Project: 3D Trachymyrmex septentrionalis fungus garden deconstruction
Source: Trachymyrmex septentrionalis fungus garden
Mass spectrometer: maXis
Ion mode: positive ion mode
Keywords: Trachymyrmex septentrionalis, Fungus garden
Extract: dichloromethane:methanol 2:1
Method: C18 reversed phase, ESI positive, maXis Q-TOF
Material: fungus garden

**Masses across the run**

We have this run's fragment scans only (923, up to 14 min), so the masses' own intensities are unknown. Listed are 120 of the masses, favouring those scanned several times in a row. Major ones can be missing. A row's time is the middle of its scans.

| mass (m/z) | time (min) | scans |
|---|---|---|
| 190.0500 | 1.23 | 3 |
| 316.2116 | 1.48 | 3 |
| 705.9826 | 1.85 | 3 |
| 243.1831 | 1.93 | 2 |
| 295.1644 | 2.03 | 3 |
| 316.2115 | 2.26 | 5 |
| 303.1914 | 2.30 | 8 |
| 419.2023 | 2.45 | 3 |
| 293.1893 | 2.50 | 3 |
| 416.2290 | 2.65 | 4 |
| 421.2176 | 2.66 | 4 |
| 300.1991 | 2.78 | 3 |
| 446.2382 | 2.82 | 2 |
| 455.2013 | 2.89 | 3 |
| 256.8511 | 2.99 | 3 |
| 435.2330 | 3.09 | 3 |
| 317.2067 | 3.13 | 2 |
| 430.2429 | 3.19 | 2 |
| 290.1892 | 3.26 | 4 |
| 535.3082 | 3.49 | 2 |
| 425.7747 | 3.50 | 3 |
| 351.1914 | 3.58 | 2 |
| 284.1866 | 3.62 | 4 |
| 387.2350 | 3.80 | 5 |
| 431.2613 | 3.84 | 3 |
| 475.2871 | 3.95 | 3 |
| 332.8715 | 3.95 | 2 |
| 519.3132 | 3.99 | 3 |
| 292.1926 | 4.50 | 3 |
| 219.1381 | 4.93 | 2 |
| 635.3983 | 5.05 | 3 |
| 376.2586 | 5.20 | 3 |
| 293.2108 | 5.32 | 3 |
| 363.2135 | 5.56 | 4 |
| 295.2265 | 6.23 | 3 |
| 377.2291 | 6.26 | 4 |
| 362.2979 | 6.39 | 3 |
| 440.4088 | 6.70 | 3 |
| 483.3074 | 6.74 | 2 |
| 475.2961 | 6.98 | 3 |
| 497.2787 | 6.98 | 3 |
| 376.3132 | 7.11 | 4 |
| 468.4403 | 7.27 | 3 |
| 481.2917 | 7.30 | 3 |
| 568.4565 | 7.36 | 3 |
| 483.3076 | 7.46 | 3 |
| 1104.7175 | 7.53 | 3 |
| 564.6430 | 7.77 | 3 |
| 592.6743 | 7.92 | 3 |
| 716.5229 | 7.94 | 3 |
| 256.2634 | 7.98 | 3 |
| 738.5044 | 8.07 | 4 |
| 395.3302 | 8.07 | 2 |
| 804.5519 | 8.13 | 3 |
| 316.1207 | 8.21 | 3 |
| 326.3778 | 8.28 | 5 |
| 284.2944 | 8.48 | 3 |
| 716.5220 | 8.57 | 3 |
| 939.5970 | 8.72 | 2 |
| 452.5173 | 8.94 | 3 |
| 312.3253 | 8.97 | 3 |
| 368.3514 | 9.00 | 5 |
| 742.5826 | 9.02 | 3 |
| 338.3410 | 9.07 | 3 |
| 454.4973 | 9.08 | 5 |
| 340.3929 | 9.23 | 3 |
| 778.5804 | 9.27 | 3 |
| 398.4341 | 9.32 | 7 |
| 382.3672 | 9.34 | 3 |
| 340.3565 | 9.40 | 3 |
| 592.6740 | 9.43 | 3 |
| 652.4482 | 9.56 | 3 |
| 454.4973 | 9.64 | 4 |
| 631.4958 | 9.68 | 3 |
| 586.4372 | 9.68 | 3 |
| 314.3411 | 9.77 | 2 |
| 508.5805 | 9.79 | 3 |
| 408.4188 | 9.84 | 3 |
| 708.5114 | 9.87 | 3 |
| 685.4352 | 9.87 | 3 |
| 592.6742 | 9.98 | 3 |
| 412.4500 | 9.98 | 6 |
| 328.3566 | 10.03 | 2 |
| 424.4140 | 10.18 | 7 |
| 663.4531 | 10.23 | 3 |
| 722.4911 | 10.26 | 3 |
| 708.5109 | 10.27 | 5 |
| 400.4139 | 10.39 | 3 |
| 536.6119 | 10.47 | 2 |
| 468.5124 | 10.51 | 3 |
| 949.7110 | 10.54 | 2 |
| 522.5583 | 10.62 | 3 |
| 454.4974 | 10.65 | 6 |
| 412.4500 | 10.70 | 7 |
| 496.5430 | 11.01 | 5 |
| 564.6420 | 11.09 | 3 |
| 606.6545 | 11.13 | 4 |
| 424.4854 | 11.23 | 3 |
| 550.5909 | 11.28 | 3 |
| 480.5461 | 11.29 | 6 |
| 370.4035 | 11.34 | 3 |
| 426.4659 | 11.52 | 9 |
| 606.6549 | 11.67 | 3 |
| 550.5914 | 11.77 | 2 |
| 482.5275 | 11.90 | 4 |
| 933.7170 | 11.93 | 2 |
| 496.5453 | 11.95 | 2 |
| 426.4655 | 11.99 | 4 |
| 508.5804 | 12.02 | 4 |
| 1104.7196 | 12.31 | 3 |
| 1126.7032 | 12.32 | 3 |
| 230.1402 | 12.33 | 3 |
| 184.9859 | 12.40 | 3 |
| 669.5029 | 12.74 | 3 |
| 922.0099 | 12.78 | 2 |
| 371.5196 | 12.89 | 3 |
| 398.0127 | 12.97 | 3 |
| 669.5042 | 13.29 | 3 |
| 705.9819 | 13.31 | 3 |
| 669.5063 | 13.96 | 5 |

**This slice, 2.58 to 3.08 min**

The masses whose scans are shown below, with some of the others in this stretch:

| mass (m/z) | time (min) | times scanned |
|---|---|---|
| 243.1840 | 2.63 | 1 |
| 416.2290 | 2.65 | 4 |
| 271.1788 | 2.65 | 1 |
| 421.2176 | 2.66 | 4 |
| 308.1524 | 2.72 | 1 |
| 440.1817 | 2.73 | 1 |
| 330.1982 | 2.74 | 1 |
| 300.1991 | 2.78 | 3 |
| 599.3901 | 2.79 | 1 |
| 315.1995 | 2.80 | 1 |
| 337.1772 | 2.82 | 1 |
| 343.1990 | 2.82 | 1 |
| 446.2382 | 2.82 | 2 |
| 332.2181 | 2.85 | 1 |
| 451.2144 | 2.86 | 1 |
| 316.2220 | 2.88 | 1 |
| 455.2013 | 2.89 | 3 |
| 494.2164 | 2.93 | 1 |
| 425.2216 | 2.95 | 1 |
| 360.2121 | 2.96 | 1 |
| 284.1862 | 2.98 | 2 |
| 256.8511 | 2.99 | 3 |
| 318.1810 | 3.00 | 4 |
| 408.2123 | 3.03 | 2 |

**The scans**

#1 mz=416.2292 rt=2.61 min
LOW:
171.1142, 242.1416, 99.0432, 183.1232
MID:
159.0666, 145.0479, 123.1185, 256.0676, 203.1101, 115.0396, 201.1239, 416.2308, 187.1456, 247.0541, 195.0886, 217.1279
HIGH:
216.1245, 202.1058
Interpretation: Composition C20H34NO8+; not identified further. A better scan would help confirm this.

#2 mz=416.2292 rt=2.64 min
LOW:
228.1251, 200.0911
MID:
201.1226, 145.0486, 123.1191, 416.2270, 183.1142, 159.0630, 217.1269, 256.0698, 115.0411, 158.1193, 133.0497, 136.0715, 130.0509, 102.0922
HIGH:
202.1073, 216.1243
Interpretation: Ion C20H34NO8+, likely [M+H]+ of C20H33NO8; structure open. A better scan would help confirm this. Estimated probability 0.87.
Ranked candidates for C20H33NO8 [M+H]+:
  COC(=O)CCC(=O)OCCN1C(C)(C)CC(OC(=O)CCC(=O)O)CC1(C)C (in silico) 0.14
  something else 0.86
Assigned peaks:
  416.2270 = precursor
  228.1251 = C11H18NO4+
  216.1243 = C10H18NO4+
  202.1073 = C9H16NO4+
  200.0911 = C9H14NO4+
  133.0497 = C5H9O4+
  130.0509 = C5H8NO3+
  115.0411 = C8H5N+•
  102.0922 = C5H12NO+

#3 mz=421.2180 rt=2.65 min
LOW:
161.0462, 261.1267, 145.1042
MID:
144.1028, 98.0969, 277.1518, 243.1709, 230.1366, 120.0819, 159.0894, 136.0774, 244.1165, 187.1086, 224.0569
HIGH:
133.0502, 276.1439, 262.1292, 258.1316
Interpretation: Fragments with one fitting formula: 144.1028 C7H14NO2+, 120.0819 C8H10N+, 98.0969 C6H12N+.

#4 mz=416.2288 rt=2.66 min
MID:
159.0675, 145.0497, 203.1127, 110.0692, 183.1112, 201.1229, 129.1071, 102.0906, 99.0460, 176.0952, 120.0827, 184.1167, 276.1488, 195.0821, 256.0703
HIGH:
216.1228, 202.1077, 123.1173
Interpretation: Ion C20H34NO8+, likely [M+H]+ of C20H33NO8; structure open. A better scan would help confirm this. Estimated probability 0.78.
Ranked candidates for C20H33NO8 [M+H]+:
  COC(=O)CCC(=O)OCCN1C(C)(C)CC(OC(=O)CCC(=O)O)CC1(C)C (in silico) 0.13
  something else 0.87
Assigned peaks:
  216.1228 = C10H18NO4+
  202.1077 = C9H16NO4+
  195.0821 = C14H11O+
  159.0675 = C10H9NO+•
  145.0497 = C6H9O4+
  123.1173 = C9H15+

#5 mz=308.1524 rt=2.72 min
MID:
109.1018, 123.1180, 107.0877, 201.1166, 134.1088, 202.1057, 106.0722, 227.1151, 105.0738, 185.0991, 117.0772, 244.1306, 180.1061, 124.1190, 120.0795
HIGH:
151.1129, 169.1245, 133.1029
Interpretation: Tentative composition C13H26NO5S+. Estimated probability 0.54.
Assigned peaks:
  227.1151 = C11H17NO4+•
  201.1166 = C13H15NO+•
  185.0991 = C10H17OS+
  180.1061 = C7H18NO2S+
  151.1129 = C10H15O+
  123.1180 = C9H15+
  109.1018 = C8H13+
  105.0738 = C5H13S+

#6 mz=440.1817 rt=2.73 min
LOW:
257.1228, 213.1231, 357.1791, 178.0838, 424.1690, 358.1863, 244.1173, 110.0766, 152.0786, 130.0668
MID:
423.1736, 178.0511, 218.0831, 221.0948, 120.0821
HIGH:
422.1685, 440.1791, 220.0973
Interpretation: Composition C23H26N3O6+; not identified further.

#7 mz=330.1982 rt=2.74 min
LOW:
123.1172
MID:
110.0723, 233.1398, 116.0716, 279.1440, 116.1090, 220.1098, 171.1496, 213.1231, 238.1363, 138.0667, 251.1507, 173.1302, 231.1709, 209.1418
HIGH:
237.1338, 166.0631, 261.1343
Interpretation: Fragments with one fitting formula: 123.1172 C9H15+, 116.0716 C5H10NO2+.

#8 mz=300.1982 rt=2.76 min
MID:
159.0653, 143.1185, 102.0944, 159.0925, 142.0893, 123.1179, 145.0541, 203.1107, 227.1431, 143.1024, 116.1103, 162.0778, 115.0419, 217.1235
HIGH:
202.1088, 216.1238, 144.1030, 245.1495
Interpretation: Fragments with one fitting formula: 144.1030 C7H14NO2+, 123.1179 C9H15+.

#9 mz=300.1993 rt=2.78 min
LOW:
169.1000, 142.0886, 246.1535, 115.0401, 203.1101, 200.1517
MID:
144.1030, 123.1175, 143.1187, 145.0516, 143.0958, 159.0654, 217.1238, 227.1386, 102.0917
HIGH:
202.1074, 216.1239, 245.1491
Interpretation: Fragments with one fitting formula: 144.1030 C7H14NO2+, 123.1175 C9H15+.

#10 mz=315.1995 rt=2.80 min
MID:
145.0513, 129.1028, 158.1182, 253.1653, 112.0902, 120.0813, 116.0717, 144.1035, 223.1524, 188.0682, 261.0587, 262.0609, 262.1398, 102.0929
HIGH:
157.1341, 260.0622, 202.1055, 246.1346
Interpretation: Fragments with one fitting formula: 116.0717 C5H10NO2+.

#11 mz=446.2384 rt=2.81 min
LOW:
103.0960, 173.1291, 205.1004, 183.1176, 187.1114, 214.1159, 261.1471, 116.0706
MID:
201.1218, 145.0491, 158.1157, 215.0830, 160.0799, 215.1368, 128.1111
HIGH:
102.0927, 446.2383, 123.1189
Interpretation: Fragments with one fitting formula: 116.0706 C5H10NO2+, 102.0927 C5H12NO+.

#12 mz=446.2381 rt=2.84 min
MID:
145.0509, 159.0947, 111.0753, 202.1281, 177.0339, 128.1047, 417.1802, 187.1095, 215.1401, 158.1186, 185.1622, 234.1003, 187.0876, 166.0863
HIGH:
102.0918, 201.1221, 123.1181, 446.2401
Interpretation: Fragments with one fitting formula: 158.1186 C8H16NO2+, 123.1181 C9H15+.

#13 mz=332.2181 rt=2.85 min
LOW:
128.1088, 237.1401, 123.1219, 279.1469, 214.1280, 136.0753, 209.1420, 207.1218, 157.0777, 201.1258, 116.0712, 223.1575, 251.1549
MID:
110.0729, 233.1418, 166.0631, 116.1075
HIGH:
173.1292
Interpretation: Tentative composition C15H30N3O5+. A better scan would help confirm this. Estimated probability 0.82.
Ranked candidates for C15H29N3O5 [M+H]+:
  Ser-Ile-Ile, CCC(C)C(NC(=O)C(NC(=O)C(N)CO)C(C)CC)C(=O)O 0.10
  Ser-Leu-Leu, CC(C)CC(NC(=O)C(CC(C)C)NC(=O)C(N)CO)C(=O)O 0.09
  Thr-Val-Leu, CC(C)CC(NC(=O)C(NC(=O)C(N)C(C)O)C(C)C)C(=O)O 0.08
  Ser-Leu-Ile, CCC(C)C(NC(=O)C(CC(C)C)NC(=O)C(N)CO)C(=O)O 0.05
  Ser-Ile-Leu, CCC(C)C(NC(=O)C(N)CO)C(=O)NC(CC(C)C)C(=O)O 0.04
  something else 0.64
Assigned peaks:
  233.1418 = C14H19NO2+•
  173.1292 = C8H17N2O2+
  136.0753 = C8H10NO+
  116.1075 = C6H14NO+
  116.0712 = C5H10NO2+

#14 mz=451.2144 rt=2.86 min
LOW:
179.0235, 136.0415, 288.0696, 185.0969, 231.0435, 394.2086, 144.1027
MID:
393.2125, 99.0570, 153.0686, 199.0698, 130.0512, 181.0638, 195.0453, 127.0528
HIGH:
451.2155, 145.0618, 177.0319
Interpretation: Fragments with one fitting formula: 130.0512 C5H8NO3+.

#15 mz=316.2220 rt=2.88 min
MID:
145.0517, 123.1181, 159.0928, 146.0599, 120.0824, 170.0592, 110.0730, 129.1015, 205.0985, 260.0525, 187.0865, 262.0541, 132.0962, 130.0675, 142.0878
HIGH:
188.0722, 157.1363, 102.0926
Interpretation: Fragments with one fitting formula: 102.0926 C5H12NO+.

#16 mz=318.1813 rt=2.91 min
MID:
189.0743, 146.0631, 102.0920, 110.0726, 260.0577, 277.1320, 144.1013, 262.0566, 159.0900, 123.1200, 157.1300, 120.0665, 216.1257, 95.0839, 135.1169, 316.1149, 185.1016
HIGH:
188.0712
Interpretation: Tentative composition C17H24N3O3+. Estimated probability 0.58. Class: Carboxylic acids and derivatives.
Assigned peaks:
  216.1257 = C13H16N2O+•
  188.0712 = C11H10NO2+
  135.1169 = C10H15+
  120.0665 = C4H10NO3+
  102.0920 = C5H12NO+

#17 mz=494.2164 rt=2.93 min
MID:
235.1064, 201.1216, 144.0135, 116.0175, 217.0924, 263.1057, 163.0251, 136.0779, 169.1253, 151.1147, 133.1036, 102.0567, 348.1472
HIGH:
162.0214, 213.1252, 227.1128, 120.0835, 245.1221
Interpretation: Tentative composition C20H36N3O9S+. A better scan would help confirm this. Estimated probability 0.78.
Assigned peaks:
  263.1057 = C10H19N2O4S+
  245.1221 = C12H21O3S+
  227.1128 = C8H19O7+
  217.0924 = C13H15NS+•
  213.1252 = C10H17N2O3+
  120.0835 = C5H14NS+
  116.0175 = C4H6NOS+

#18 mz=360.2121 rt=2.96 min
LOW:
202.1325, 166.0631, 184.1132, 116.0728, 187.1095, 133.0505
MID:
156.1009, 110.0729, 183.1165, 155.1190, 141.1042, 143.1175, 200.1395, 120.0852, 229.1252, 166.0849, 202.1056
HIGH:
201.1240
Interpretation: Tentative composition C16H30N3O6+. A better scan would help confirm this. Estimated probability 0.81.
Assigned peaks:
  201.1240 = C9H17N2O3+
  200.1395 = C9H18N3O2+
  187.1095 = C8H15N2O3+
  184.1132 = C13H14N+
  183.1165 = C14H15+
  155.1190 = C8H15N2O+
  143.1175 = C7H15N2O+
  133.0505 = C5H9O4+

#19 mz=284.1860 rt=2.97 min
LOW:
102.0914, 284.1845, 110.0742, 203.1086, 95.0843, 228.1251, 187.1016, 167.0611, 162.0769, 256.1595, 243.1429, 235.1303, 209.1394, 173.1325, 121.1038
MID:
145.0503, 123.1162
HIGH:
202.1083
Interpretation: Tentative composition C15H26NO4+. A better scan would help confirm this. Estimated probability 0.84.
Assigned peaks:
  284.1845 = precursor
  228.1251 = C11H18NO4+ loss of C4H8
  202.1083 = C9H16NO4+ loss of C6H10
  145.0503 = C6H9O4+
  123.1162 = C9H15+
  102.0914 = C5H12NO+

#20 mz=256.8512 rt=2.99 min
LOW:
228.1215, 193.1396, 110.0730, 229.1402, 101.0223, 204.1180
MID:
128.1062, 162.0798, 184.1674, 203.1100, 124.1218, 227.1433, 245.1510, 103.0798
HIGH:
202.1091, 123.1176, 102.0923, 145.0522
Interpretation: Unknown.

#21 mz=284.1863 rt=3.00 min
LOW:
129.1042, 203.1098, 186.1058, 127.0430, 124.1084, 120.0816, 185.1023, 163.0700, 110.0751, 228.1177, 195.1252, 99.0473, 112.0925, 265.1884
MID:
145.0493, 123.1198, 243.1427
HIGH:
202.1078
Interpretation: Tentative composition C15H26NO4+. Estimated probability 0.58.
Assigned peaks:
  202.1078 = C9H16NO4+ loss of C6H10
  145.0493 = C6H9O4+
  120.0816 = C8H10N+

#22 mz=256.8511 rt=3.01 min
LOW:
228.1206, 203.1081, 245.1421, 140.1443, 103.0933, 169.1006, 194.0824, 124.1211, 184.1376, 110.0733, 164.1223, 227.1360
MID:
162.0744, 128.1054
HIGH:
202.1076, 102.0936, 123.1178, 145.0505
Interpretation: Unknown.

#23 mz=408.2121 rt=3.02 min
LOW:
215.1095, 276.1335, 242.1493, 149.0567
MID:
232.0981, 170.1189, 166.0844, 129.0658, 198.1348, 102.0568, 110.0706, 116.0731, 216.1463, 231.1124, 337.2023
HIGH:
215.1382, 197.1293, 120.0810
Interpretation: Composition C20H30N3O6+; not identified further. Estimated probability 1.00. Class: Polypeptides.
Assigned peaks:
  337.2023 = C19H29O5+ loss of CHN3O
  276.1335 = C14H18N3O3+
  242.1493 = C11H20N3O3+
  232.0981 = C13H14NO3+
  231.1124 = C13H15N2O2+
  197.1293 = C10H17N2O2+
  170.1189 = C9H16NO2+
  149.0567 = C4H9N2O4+
  129.0658 = C5H9N2O2+
  120.0810 = C8H10N+
  110.0706 = C5H8N3+

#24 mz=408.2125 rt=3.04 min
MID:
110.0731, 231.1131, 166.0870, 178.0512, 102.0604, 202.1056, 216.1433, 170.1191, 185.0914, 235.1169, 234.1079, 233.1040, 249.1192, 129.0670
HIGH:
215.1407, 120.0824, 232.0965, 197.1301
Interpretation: Ion C20H30N3O6+, likely [M+H]+ of C20H29N3O6; structure open. Estimated probability 0.83.
Assigned peaks:
  234.1079 = C8H16N3O5+
  233.1040 = C10H17O6+
  232.0965 = C13H14NO3+
  231.1131 = C13H15N2O2+
  215.1407 = C10H19N2O3+
  197.1301 = C10H17N2O2+
  178.0512 = C9H8NO3+
  170.1191 = C9H16NO2+
  166.0870 = C9H12NO2+
  129.0670 = C5H9N2O2+

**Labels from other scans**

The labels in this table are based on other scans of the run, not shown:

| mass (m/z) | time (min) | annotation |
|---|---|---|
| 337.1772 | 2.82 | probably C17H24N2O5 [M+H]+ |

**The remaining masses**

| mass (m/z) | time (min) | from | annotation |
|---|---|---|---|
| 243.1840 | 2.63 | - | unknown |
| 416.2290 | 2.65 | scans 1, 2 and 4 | probably C20H33NO8 [M+H]+ |
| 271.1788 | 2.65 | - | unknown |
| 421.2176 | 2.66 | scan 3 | unknown |
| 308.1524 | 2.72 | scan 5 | tentatively C13H26NO5S+ |
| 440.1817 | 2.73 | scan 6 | probably C23H26N3O6+ |
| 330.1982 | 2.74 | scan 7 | unknown |
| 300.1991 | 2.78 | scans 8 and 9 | unknown |
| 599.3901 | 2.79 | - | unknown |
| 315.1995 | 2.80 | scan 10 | unknown |
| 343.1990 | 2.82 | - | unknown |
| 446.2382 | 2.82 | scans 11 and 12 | unknown |
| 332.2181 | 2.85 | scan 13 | tentatively C15H30N3O5+ |
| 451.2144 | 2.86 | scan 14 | unknown |
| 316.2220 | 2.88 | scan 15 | unknown |
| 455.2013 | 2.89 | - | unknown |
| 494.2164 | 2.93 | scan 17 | tentatively C20H36N3O9S+ |
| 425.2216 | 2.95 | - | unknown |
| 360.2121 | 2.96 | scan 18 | tentatively C16H30N3O6+ |
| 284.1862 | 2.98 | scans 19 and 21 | tentatively C15H26NO4+ |
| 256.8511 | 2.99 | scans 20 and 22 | unknown |
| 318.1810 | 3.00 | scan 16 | tentatively C17H24N3O3+ |
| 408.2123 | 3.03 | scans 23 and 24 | probably C20H29N3O6 [M+H]+ |